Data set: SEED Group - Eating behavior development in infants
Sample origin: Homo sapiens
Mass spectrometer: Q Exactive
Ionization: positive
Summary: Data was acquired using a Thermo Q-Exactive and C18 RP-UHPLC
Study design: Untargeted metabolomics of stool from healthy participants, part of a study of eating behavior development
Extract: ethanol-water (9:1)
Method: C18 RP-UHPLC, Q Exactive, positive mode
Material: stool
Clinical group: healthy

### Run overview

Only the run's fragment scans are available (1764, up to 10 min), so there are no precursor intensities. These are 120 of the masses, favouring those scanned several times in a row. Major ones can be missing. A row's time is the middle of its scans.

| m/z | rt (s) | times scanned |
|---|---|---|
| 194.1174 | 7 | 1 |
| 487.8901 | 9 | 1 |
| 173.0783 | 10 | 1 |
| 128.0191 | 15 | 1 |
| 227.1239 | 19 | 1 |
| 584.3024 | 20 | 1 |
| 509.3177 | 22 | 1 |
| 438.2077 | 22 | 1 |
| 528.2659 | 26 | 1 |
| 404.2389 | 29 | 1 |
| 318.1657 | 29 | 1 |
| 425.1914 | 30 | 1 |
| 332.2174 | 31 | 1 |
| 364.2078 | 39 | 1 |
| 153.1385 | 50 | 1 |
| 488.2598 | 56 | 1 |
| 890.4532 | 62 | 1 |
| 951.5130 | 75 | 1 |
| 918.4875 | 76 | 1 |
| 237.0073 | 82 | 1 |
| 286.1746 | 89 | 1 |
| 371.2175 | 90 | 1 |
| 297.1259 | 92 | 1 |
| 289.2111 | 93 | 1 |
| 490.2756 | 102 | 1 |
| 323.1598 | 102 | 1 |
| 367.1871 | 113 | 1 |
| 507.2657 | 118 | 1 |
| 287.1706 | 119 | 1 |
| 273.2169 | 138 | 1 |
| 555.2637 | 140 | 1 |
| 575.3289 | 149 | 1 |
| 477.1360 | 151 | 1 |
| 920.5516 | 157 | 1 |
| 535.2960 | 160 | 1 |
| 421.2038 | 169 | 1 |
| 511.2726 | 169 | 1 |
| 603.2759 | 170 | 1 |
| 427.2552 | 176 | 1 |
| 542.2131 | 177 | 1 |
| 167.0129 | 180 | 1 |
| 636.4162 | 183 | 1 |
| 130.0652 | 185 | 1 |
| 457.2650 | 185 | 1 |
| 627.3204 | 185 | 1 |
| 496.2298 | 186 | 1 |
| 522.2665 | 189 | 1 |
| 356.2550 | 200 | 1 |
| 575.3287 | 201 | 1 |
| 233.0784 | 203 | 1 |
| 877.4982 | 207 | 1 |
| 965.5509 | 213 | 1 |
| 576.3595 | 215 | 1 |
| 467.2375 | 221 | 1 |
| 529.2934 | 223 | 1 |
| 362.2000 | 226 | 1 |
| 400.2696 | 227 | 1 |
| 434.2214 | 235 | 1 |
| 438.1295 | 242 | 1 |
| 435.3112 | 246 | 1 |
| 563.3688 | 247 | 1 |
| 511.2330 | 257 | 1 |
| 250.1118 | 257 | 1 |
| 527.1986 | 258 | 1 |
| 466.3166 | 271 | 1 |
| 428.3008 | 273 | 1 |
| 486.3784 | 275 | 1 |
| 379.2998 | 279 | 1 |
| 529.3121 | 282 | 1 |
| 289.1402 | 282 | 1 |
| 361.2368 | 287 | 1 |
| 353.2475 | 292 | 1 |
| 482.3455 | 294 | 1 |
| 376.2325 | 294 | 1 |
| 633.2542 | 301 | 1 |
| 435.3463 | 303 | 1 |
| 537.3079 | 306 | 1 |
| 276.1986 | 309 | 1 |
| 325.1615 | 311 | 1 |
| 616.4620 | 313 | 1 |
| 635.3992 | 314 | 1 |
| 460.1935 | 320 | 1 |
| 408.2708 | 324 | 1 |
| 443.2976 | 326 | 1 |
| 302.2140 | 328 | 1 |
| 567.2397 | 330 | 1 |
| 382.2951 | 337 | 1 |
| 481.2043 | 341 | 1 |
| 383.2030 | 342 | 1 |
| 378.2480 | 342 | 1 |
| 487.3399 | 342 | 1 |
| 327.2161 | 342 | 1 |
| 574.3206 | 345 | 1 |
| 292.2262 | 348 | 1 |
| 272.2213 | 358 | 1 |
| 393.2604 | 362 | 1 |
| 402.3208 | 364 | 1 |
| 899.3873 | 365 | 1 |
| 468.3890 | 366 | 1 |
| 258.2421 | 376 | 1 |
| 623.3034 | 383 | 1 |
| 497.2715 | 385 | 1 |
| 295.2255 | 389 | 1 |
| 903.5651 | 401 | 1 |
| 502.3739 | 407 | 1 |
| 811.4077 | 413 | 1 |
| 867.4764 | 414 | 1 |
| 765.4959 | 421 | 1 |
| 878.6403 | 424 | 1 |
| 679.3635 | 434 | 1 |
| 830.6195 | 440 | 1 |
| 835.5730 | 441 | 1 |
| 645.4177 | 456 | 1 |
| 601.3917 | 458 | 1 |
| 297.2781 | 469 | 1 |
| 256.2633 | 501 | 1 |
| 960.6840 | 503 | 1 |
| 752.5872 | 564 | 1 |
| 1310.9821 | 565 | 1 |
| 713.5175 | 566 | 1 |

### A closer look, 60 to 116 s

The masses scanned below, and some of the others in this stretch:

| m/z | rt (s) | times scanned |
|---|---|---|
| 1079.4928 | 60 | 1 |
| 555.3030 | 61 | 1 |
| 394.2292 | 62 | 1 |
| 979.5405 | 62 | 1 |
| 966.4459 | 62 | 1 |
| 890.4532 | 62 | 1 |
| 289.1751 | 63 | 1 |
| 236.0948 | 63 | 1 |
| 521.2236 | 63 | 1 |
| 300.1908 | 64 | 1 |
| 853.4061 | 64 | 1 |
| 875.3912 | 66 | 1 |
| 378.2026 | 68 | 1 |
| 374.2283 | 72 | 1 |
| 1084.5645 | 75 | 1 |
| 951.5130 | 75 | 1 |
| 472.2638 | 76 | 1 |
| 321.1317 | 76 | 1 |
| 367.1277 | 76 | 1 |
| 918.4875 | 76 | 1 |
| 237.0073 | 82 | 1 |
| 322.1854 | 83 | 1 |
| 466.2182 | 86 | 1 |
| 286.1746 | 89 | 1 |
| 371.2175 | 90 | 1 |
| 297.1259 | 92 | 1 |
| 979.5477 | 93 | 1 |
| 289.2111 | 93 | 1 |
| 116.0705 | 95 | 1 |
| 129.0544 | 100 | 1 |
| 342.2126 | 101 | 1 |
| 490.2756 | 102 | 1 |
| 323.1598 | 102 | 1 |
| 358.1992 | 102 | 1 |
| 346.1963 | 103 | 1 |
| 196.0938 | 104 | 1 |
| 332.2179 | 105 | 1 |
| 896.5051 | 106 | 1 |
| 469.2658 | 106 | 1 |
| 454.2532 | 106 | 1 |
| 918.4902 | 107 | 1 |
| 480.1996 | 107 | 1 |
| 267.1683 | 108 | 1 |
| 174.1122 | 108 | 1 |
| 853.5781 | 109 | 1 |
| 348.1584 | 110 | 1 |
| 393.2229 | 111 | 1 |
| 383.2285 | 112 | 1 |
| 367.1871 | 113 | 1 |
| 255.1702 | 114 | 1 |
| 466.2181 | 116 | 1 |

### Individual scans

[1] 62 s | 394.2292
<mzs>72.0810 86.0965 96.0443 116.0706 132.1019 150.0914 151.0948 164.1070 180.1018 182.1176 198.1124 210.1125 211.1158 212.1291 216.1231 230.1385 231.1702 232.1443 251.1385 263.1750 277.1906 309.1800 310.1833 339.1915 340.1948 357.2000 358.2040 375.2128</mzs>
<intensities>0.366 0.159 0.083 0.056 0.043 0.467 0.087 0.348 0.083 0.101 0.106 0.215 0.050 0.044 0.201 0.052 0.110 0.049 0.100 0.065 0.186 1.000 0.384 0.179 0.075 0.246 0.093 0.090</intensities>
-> Small ions: 150.0914 C9H12NO+, 116.0706 C5H10NO2+, 86.0965 C5H12N+, 72.0810 C4H10N+.

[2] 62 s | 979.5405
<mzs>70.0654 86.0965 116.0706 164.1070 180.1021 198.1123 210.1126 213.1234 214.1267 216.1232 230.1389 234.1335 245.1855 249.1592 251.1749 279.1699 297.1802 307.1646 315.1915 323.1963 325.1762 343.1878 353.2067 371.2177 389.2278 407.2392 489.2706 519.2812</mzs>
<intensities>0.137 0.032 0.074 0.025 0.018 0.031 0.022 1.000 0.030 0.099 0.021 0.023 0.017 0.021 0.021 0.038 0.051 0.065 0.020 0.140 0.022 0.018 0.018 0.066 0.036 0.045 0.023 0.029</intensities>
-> Best ion formula, uncertain: C44H79N6O18+. Another ion of the same compound would help confirm this.
Assigned peaks: 70.0654: C4H8N+; 116.0706: C5H10NO2+; 213.1234: C10H17N2O3+; 297.1802: C15H25N2O4+; 307.1646: C16H23N2O4+

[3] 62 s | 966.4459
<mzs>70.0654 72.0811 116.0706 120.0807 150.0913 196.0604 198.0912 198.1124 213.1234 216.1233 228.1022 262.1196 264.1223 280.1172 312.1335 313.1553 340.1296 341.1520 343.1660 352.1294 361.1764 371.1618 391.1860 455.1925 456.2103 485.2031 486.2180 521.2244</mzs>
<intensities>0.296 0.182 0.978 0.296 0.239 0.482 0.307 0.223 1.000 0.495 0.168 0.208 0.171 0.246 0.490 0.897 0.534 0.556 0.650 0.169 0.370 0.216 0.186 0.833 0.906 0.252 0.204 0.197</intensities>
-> Small ions: 120.0807 C8H10N+, 116.0706 C5H10NO2+, 72.0811 C4H10N+, 70.0654 C4H8N+.

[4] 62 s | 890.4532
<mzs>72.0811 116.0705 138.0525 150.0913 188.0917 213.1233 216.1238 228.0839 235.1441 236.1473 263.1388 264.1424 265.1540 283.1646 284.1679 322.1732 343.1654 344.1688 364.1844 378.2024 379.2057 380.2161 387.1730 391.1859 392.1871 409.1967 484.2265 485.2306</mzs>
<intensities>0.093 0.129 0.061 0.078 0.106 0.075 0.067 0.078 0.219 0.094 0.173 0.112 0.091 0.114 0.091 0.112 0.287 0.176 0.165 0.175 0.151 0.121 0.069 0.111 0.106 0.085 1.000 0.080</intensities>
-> Small ions: 116.0705 C5H10NO2+, 72.0811 C4H10N+.

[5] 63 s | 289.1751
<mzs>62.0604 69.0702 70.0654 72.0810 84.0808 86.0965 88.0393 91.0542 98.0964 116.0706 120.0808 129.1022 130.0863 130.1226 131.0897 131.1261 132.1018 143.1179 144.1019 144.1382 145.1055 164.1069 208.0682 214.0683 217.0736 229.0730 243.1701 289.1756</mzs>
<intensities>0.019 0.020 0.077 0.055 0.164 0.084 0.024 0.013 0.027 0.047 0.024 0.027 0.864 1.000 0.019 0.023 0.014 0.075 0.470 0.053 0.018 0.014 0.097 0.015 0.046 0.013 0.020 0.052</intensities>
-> Ion C13H25N2O5+, likely [M+H]+ of C13H24N2O5; structure open. Class: Carboxylic acids and derivatives. This scan alone may not settle the call.
Assigned peaks: 70.0654: C4H8N+; 72.0810: C4H10N+; 84.0808: C5H10N+; 86.0965: C5H12N+; 116.0706: C5H10NO2+; 130.0863: C6H12NO2+; 130.1226: C7H16NO+; 143.1179: C7H15N2O+; 144.1019: C7H14NO2+; 144.1382: C8H18NO+; 289.1756: C13H25N2O5+ precursor

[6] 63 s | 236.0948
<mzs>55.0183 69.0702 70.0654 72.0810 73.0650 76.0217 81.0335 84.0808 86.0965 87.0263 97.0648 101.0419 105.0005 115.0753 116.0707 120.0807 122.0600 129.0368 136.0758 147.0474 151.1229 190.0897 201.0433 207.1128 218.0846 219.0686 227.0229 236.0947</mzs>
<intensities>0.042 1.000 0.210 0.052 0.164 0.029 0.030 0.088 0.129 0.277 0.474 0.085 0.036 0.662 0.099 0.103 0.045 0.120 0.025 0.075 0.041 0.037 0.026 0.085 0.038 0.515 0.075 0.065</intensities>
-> Ion C9H18NO4S+, likely [M+H]+ of C9H17NO4S; structure open. Class: Carboxylic acids and derivatives.
Ranked candidates for C9H17NO4S [M+H]+: 6-(2-amino-2-carboxyethyl)sulfanylhexanoic acid, NC(CSCCCCCC(=O)O)C(=O)O: 0.41; CCCC(CC(=O)O)SCC(N)C(=O)O (in silico): 0.03; none of these: 0.56
Assigned peaks: 55.0183: C3H3O+; 69.0702: C5H9+; 70.0654: C4H8N+; 72.0810: C4H10N+; 73.0650: C4H9O+; 84.0808: C5H10N+; 86.0965: C5H12N+; 87.0263: C4H7S+; 97.0648: C6H9O+; 101.0419: C5H9S+; 115.0753: C6H11O2+; 116.0707: C5H10NO2+; 120.0807: C8H10N+; 122.0600: C7H8NO+; 129.0368: C6H9OS+; 147.0474: C6H11O2S+ loss of C3H7NO2; 219.0686: C9H15O4S+ loss of NH3; 236.0947: C9H18NO4S+ precursor

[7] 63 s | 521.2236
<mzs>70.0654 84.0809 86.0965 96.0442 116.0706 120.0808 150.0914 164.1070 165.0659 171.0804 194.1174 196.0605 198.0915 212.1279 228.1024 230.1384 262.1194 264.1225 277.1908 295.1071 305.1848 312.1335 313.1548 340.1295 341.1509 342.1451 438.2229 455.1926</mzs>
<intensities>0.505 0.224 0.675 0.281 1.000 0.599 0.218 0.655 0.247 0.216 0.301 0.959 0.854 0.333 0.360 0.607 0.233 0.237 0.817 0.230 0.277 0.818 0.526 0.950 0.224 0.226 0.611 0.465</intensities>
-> Small ions: 164.1070 C10H14NO+, 150.0914 C9H12NO+, 120.0808 C8H10N+, 116.0706 C5H10NO2+, 86.0965 C5H12N+, 84.0809 C5H10N+, 70.0654 C4H8N+.

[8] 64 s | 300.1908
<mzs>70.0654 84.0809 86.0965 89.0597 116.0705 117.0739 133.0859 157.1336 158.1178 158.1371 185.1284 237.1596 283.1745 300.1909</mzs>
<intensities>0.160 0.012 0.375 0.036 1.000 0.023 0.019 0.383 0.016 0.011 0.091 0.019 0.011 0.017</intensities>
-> Ion C14H26N3O4+, likely [M+H]+ of C14H25N3O4; structure open. Class: Carboxylic acids and derivatives.
Ranked candidates for C14H25N3O4 [M+H]+: Ala-Ile-Pro, CCC(C)C(NC(=O)C(C)N)C(=O)N1CCCC1C(=O)O: 0.11; Ala-Leu-Pro, CC(C)CC(NC(=O)C(C)N)C(=O)N1CCCC1C(=O)O: 0.09; none of these: 0.80
Assigned peaks: 70.0654: C4H8N+; 86.0965: C5H12N+; 116.0705: C5H10NO2+; 157.1336: C8H17N2O+; 185.1284: C9H17N2O2+; 300.1909: C14H26N3O4+ precursor

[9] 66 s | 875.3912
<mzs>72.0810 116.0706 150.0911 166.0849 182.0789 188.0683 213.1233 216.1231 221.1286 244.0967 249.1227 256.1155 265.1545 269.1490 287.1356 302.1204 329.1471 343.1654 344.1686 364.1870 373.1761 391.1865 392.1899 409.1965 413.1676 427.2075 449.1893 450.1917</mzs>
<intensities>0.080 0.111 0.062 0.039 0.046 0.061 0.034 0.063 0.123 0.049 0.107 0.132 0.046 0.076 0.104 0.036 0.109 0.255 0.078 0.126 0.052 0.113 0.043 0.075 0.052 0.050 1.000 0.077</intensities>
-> Small ions: 116.0706 C5H10NO2+, 72.0810 C4H10N+.

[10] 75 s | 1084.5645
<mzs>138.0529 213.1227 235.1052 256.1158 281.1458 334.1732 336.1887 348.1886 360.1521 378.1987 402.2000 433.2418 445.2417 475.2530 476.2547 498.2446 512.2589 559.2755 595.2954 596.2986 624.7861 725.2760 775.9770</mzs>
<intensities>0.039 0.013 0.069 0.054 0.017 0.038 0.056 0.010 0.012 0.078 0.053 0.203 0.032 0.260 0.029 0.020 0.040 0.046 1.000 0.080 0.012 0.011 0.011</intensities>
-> Best ion formula, uncertain: C44H82N11O20+. Another ion of the same compound would help confirm this. Much of the strong signal is not assigned to this ion.

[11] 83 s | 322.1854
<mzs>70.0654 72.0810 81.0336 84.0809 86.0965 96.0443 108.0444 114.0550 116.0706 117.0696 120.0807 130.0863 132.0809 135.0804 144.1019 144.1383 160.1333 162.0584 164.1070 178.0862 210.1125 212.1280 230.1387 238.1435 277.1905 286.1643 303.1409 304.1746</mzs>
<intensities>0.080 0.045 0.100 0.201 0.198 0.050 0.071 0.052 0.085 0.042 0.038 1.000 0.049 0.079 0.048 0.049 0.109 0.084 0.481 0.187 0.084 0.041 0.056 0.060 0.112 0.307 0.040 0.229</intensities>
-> Ion C14H28NO7+, likely [M+H]+ of C14H27NO7; structure open.
Assigned peaks: 70.0654: C4H8N+; 72.0810: C4H10N+; 81.0336: C5H5O+; 84.0809: C5H10N+; 86.0965: C5H12N+; 96.0443: C5H6NO+; 108.0444: C6H6NO+; 114.0550: C5H8NO2+; 116.0706: C5H10NO2+; 117.0696: C9H9+; 130.0863: C6H12NO2+; 132.0809: C9H10N+; 135.0804: C9H11O+; 144.1019: C7H14NO2+; 144.1383: C8H18NO+; 160.1333: C8H18NO2+; 164.1070: C10H14NO+; 210.1125: C11H16NO3+; 212.1280: C11H18NO3+; 230.1387: C11H20NO4+ loss of C3H8O3; 238.1435: C13H20NO3+; 286.1643: C14H24NO5+ loss of 2 H2O; 304.1746: C14H26NO6+ loss of H2O

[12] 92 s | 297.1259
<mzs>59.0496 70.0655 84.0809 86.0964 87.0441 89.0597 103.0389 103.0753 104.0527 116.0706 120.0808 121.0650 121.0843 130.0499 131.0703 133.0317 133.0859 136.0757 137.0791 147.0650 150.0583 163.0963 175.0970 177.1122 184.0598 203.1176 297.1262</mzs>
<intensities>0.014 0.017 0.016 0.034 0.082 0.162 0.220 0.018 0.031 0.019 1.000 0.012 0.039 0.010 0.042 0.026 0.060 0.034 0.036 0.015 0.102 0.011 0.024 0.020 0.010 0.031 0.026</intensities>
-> Tentative: H-Phe-Met-OH (C14H20N2O3S, [M+H]+), CSCCC(NC(=O)C(N)Cc1ccccc1)C(=O)O, or a close isomer. Class: Organic acids and derivatives / Carboxylic acids and derivatives.
Assigned peaks: 70.0655: C4H8N+; 84.0809: C5H10N+; 86.0964: C5H12N+; 104.0527: C4H10NS+; 120.0808: C8H10N+; 130.0499: C5H8NO3+; 133.0317: C5H9O2S+; 136.0757: C8H10NO+; 150.0583: C5H12NO2S+; 203.1176: C12H15N2O+ loss of C2H6O2S; 297.1262: C14H21N2O3S+ precursor

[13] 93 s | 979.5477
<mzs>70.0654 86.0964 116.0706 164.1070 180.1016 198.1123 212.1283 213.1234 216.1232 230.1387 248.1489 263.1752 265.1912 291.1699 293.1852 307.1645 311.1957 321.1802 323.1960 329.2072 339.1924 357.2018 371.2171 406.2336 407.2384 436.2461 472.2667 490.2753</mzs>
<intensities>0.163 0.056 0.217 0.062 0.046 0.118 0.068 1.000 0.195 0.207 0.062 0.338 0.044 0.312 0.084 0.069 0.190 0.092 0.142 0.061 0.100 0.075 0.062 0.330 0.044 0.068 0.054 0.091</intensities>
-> Small ions: 164.1070 C10H14NO+, 116.0706 C5H10NO2+, 86.0964 C5H12N+, 70.0654 C4H8N+.

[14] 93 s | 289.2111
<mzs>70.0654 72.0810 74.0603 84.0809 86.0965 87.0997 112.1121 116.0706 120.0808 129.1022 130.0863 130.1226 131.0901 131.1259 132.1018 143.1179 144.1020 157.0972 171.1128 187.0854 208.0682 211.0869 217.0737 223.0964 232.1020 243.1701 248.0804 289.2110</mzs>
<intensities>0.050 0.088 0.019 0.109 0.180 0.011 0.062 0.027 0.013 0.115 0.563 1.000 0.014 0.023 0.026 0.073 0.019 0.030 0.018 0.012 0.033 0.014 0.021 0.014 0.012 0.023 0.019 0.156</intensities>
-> Best ion formula, uncertain: C14H29N2O4+. Class: Carboxylic acids and derivatives.
Assigned peaks: 70.0654: C4H8N+; 72.0810: C4H10N+; 84.0809: C5H10N+; 86.0965: C5H12N+; 112.1121: C7H14N+; 129.1022: C6H13N2O+; 130.0863: C6H12NO2+; 130.1226: C7H16NO+; 143.1179: C7H15N2O+; 289.2110: C14H29N2O4+ precursor

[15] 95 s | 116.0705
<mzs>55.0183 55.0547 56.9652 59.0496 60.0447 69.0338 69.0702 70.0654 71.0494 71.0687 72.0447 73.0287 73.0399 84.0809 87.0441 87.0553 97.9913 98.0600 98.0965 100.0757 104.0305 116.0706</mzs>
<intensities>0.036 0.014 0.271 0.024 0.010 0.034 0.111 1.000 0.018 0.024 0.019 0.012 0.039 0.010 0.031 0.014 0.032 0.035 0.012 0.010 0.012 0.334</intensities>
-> The ion is C5H10NO2+. Class: Carboxylic acids and derivatives. May be an in-source fragment.
Assigned peaks: 70.0654: C4H8N+ loss of CH2O2; 116.0706: C5H10NO2+ precursor

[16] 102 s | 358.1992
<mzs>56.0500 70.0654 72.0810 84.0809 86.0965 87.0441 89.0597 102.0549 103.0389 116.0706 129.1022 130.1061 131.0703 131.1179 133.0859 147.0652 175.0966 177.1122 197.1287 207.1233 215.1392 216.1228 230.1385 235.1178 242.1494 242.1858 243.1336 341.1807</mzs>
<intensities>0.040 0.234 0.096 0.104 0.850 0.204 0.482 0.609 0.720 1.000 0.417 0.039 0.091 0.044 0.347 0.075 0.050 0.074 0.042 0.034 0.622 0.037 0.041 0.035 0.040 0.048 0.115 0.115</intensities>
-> Ion C16H28N3O6+, likely [M+H]+ of C16H27N3O6; structure open.
Assigned peaks: 56.0500: C3H6N+; 70.0654: C4H8N+; 72.0810: C4H10N+; 84.0809: C5H10N+; 86.0965: C5H12N+; 87.0441: C4H7O2+; 89.0597: C4H9O2+; 102.0549: C4H8NO2+; 103.0389: C4H7O3+; 116.0706: C5H10NO2+; 129.1022: C6H13N2O+; 131.0703: C6H11O3+; 131.1179: C6H15N2O+; 133.0859: C6H13O3+; 147.0652: C6H11O4+; 175.0966: C8H15O4+; 177.1122: C8H17O4+; 197.1287: C10H17N2O2+; 215.1392: C10H19N2O3+; 230.1385: C11H20NO4+; 242.1494: C11H20N3O3+; 242.1858: C12H24N3O2+; 243.1336: C11H19N2O4+

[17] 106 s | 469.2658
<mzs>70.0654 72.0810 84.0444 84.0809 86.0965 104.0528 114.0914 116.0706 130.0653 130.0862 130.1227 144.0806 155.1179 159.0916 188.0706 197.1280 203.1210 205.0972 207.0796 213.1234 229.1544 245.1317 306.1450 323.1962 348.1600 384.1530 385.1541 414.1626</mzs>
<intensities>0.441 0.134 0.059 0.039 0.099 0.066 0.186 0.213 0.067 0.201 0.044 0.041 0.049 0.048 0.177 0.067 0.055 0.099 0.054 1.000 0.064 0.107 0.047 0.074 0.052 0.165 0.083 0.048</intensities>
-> Ion C22H37N4O7+, likely [M+H]+ of C22H36N4O7; structure open.
Assigned peaks: 70.0654: C4H8N+; 72.0810: C4H10N+; 84.0444: C4H6NO+; 86.0965: C5H12N+; 114.0914: C6H12NO+; 116.0706: C5H10NO2+; 130.0653: C9H8N+; 130.0862: C6H12NO2+; 130.1227: C7H16NO+; 144.0806: C10H10N+; 155.1179: C8H15N2O+; 159.0916: C10H11N2+; 188.0706: C11H10NO2+; 197.1280: C10H17N2O2+; 205.0972: C11H13N2O2+; 207.0796: C15H11O+; 213.1234: C10H17N2O3+; 229.1544: C11H21N2O3+; 245.1317: C19H17+; 306.1450: C15H20N3O4+; 323.1962: C17H27N2O4+

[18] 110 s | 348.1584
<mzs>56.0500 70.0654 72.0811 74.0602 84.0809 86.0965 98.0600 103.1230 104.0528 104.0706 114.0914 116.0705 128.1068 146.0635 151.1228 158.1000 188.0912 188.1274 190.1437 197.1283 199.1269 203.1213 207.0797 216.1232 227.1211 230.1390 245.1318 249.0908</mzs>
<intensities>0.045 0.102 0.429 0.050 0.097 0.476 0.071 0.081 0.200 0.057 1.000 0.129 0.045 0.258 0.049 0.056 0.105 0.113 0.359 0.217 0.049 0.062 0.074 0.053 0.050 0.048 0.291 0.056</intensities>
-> Ion C14H26N3O5S+, likely [M+H]+ of C14H25N3O5S; structure open.
Ranked candidates for C14H25N3O5S [M+H]+: CSCCC(NC(=O)C(NC(C)=O)C(C)C)C(=O)NCC(=O)O (in silico): 0.14; CSCCC(NC(C)=O)C(=O)NC(C(=O)NCC(=O)O)C(C)C (in silico): 0.05; none of these: 0.81
Assigned peaks: 56.0500: C3H6N+; 70.0654: C4H8N+; 72.0811: C4H10N+; 74.0602: C3H8NO+; 84.0809: C5H10N+; 86.0965: C5H12N+; 98.0600: C5H8NO+; 103.1230: C5H15N2+; 104.0528: C4H10NS+; 104.0706: C4H10NO2+; 114.0914: C6H12NO+; 116.0705: C5H10NO2+; 128.1068: C7H14NO+; 146.0635: C6H12NOS+; 151.1228: C9H15N2+; 158.1000: C8H16NS+; 188.0912: C8H14NO4+; 188.1274: C9H18NO3+; 190.1437: C9H20NO3+; 197.1283: C10H17N2O2+; 199.1269: C10H19N2S+; 203.1213: C9H19N2OS+; 207.0797: C7H15N2O3S+; 216.1232: C10H18NO4+; 227.1211: C11H19N2OS+; 230.1390: C11H20NO4+; 245.1318: C11H21N2O2S+; 249.0908: C9H17N2O4S+ loss of C5H9NO

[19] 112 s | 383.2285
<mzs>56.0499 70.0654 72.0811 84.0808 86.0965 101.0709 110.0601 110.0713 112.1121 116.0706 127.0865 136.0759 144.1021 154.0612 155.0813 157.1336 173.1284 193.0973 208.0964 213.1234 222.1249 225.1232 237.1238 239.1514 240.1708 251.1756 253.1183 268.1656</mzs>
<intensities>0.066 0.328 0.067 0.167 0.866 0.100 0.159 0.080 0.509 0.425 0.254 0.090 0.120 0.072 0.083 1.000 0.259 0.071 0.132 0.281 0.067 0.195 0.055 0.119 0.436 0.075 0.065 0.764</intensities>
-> Ion C18H31N4O5+, likely [M+H]+ of C18H30N4O5; structure open.
Assigned peaks: 56.0499: C3H6N+; 70.0654: C4H8N+; 72.0811: C4H10N+; 84.0808: C5H10N+; 86.0965: C5H12N+; 101.0709: C4H9N2O+; 110.0601: C6H8NO+; 110.0713: C5H8N3+; 112.1121: C7H14N+; 116.0706: C5H10NO2+; 127.0865: C6H11N2O+; 136.0759: C8H10NO+; 144.1021: C7H14NO2+; 154.0612: C6H8N3O2+; 155.0813: C7H11N2O2+; 157.1336: C8H17N2O+; 173.1284: C8H17N2O2+; 193.0973: C10H13N2O2+; 208.0964: C11H14NO3+; 213.1234: C10H17N2O3+; 225.1232: C11H17N2O3+; 237.1238: C12H17N2O3+; 240.1708: C12H22N3O2+; 251.1756: C14H23N2O2+; 253.1183: C12H17N2O4+; 268.1656: C13H22N3O3+

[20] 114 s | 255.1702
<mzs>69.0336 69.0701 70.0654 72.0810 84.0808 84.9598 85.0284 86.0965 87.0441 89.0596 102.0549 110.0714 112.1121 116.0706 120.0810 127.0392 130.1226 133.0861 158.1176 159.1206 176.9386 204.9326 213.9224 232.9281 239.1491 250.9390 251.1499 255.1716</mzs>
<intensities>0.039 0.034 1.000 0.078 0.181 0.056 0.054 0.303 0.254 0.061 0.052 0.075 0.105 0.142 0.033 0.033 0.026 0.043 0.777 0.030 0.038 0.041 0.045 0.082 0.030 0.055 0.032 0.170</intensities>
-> Best ion formula, uncertain: C13H23N2O3+.
Assigned peaks: 70.0654: C4H8N+; 72.0810: C4H10N+; 84.0808: C5H10N+; 85.0284: C4H5O2+; 86.0965: C5H12N+; 87.0441: C4H7O2+; 102.0549: C4H8NO2+; 112.1121: C7H14N+; 116.0706: C5H10NO2+; 158.1176: C8H16NO2+ loss of C5H7NO; 255.1716: C13H23N2O3+ precursor

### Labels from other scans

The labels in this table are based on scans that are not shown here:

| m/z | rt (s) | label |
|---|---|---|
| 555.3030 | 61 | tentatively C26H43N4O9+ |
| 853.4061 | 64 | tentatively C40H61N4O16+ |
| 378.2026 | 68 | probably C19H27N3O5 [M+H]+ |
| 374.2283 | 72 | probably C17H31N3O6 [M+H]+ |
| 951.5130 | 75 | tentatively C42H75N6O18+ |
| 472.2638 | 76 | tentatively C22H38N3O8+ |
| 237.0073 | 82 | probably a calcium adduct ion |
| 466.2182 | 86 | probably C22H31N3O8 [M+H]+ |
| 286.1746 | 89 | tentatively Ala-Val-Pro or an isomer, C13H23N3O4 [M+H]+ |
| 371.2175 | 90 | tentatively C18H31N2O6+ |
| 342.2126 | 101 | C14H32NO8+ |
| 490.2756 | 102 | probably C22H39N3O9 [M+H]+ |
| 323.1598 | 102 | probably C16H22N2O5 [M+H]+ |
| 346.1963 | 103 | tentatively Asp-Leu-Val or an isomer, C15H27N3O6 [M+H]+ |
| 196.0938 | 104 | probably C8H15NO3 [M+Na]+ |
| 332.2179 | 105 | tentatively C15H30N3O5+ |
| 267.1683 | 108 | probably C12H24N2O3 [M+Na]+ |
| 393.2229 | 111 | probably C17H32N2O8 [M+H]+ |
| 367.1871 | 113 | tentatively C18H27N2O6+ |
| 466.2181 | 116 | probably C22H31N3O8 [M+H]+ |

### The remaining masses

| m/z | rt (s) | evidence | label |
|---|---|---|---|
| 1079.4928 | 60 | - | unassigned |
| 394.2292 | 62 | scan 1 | unassigned |
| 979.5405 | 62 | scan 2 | tentatively C44H79N6O18+ |
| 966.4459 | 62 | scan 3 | unassigned |
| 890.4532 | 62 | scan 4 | unassigned |
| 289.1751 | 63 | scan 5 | probably C13H24N2O5 [M+H]+ |
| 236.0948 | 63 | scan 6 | probably C9H17NO4S [M+H]+ |
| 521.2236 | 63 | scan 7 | unassigned |
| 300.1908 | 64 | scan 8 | probably C14H25N3O4 [M+H]+ |
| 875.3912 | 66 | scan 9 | unassigned |
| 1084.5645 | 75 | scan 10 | tentatively C44H82N11O20+ (the spectrum may be mixed) |
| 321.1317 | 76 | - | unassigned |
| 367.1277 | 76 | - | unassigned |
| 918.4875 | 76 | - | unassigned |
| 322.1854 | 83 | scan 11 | probably C14H27NO7 [M+H]+ |
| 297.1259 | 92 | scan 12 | tentatively H-Phe-Met-OH or an isomer, C14H20N2O3S [M+H]+ |
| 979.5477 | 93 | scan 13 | unassigned |
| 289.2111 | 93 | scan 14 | tentatively C14H29N2O4+ |
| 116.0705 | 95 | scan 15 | C5H10NO2+ |
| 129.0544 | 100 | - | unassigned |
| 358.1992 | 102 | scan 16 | probably C16H27N3O6 [M+H]+ |
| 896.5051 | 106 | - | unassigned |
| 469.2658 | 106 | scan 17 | probably C22H36N4O7 [M+H]+ |
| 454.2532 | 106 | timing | probably [M+H-2H2O]+ of the molecule that gives 490.2756 (C22H39N3O9) |
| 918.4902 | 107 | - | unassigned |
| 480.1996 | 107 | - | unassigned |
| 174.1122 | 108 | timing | probably [M+H]+ of the molecule that gives 196.0938 (C8H15NO3) |
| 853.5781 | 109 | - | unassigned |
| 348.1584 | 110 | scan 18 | probably C14H25N3O5S [M+H]+ |
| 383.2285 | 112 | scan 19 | probably C18H30N4O5 [M+H]+ |
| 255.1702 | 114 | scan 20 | tentatively C13H23N2O3+ |

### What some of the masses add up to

- At 102 s, 2 masses probably come from one molecule, C22H39N3O9: 490.2756 [M+H]+ and 454.2532 [M+H-2H2O]+.
- At 104 s, 2 masses probably come from one molecule, C8H15NO3: 196.0938 [M+Na]+ and 174.1122 [M+H]+.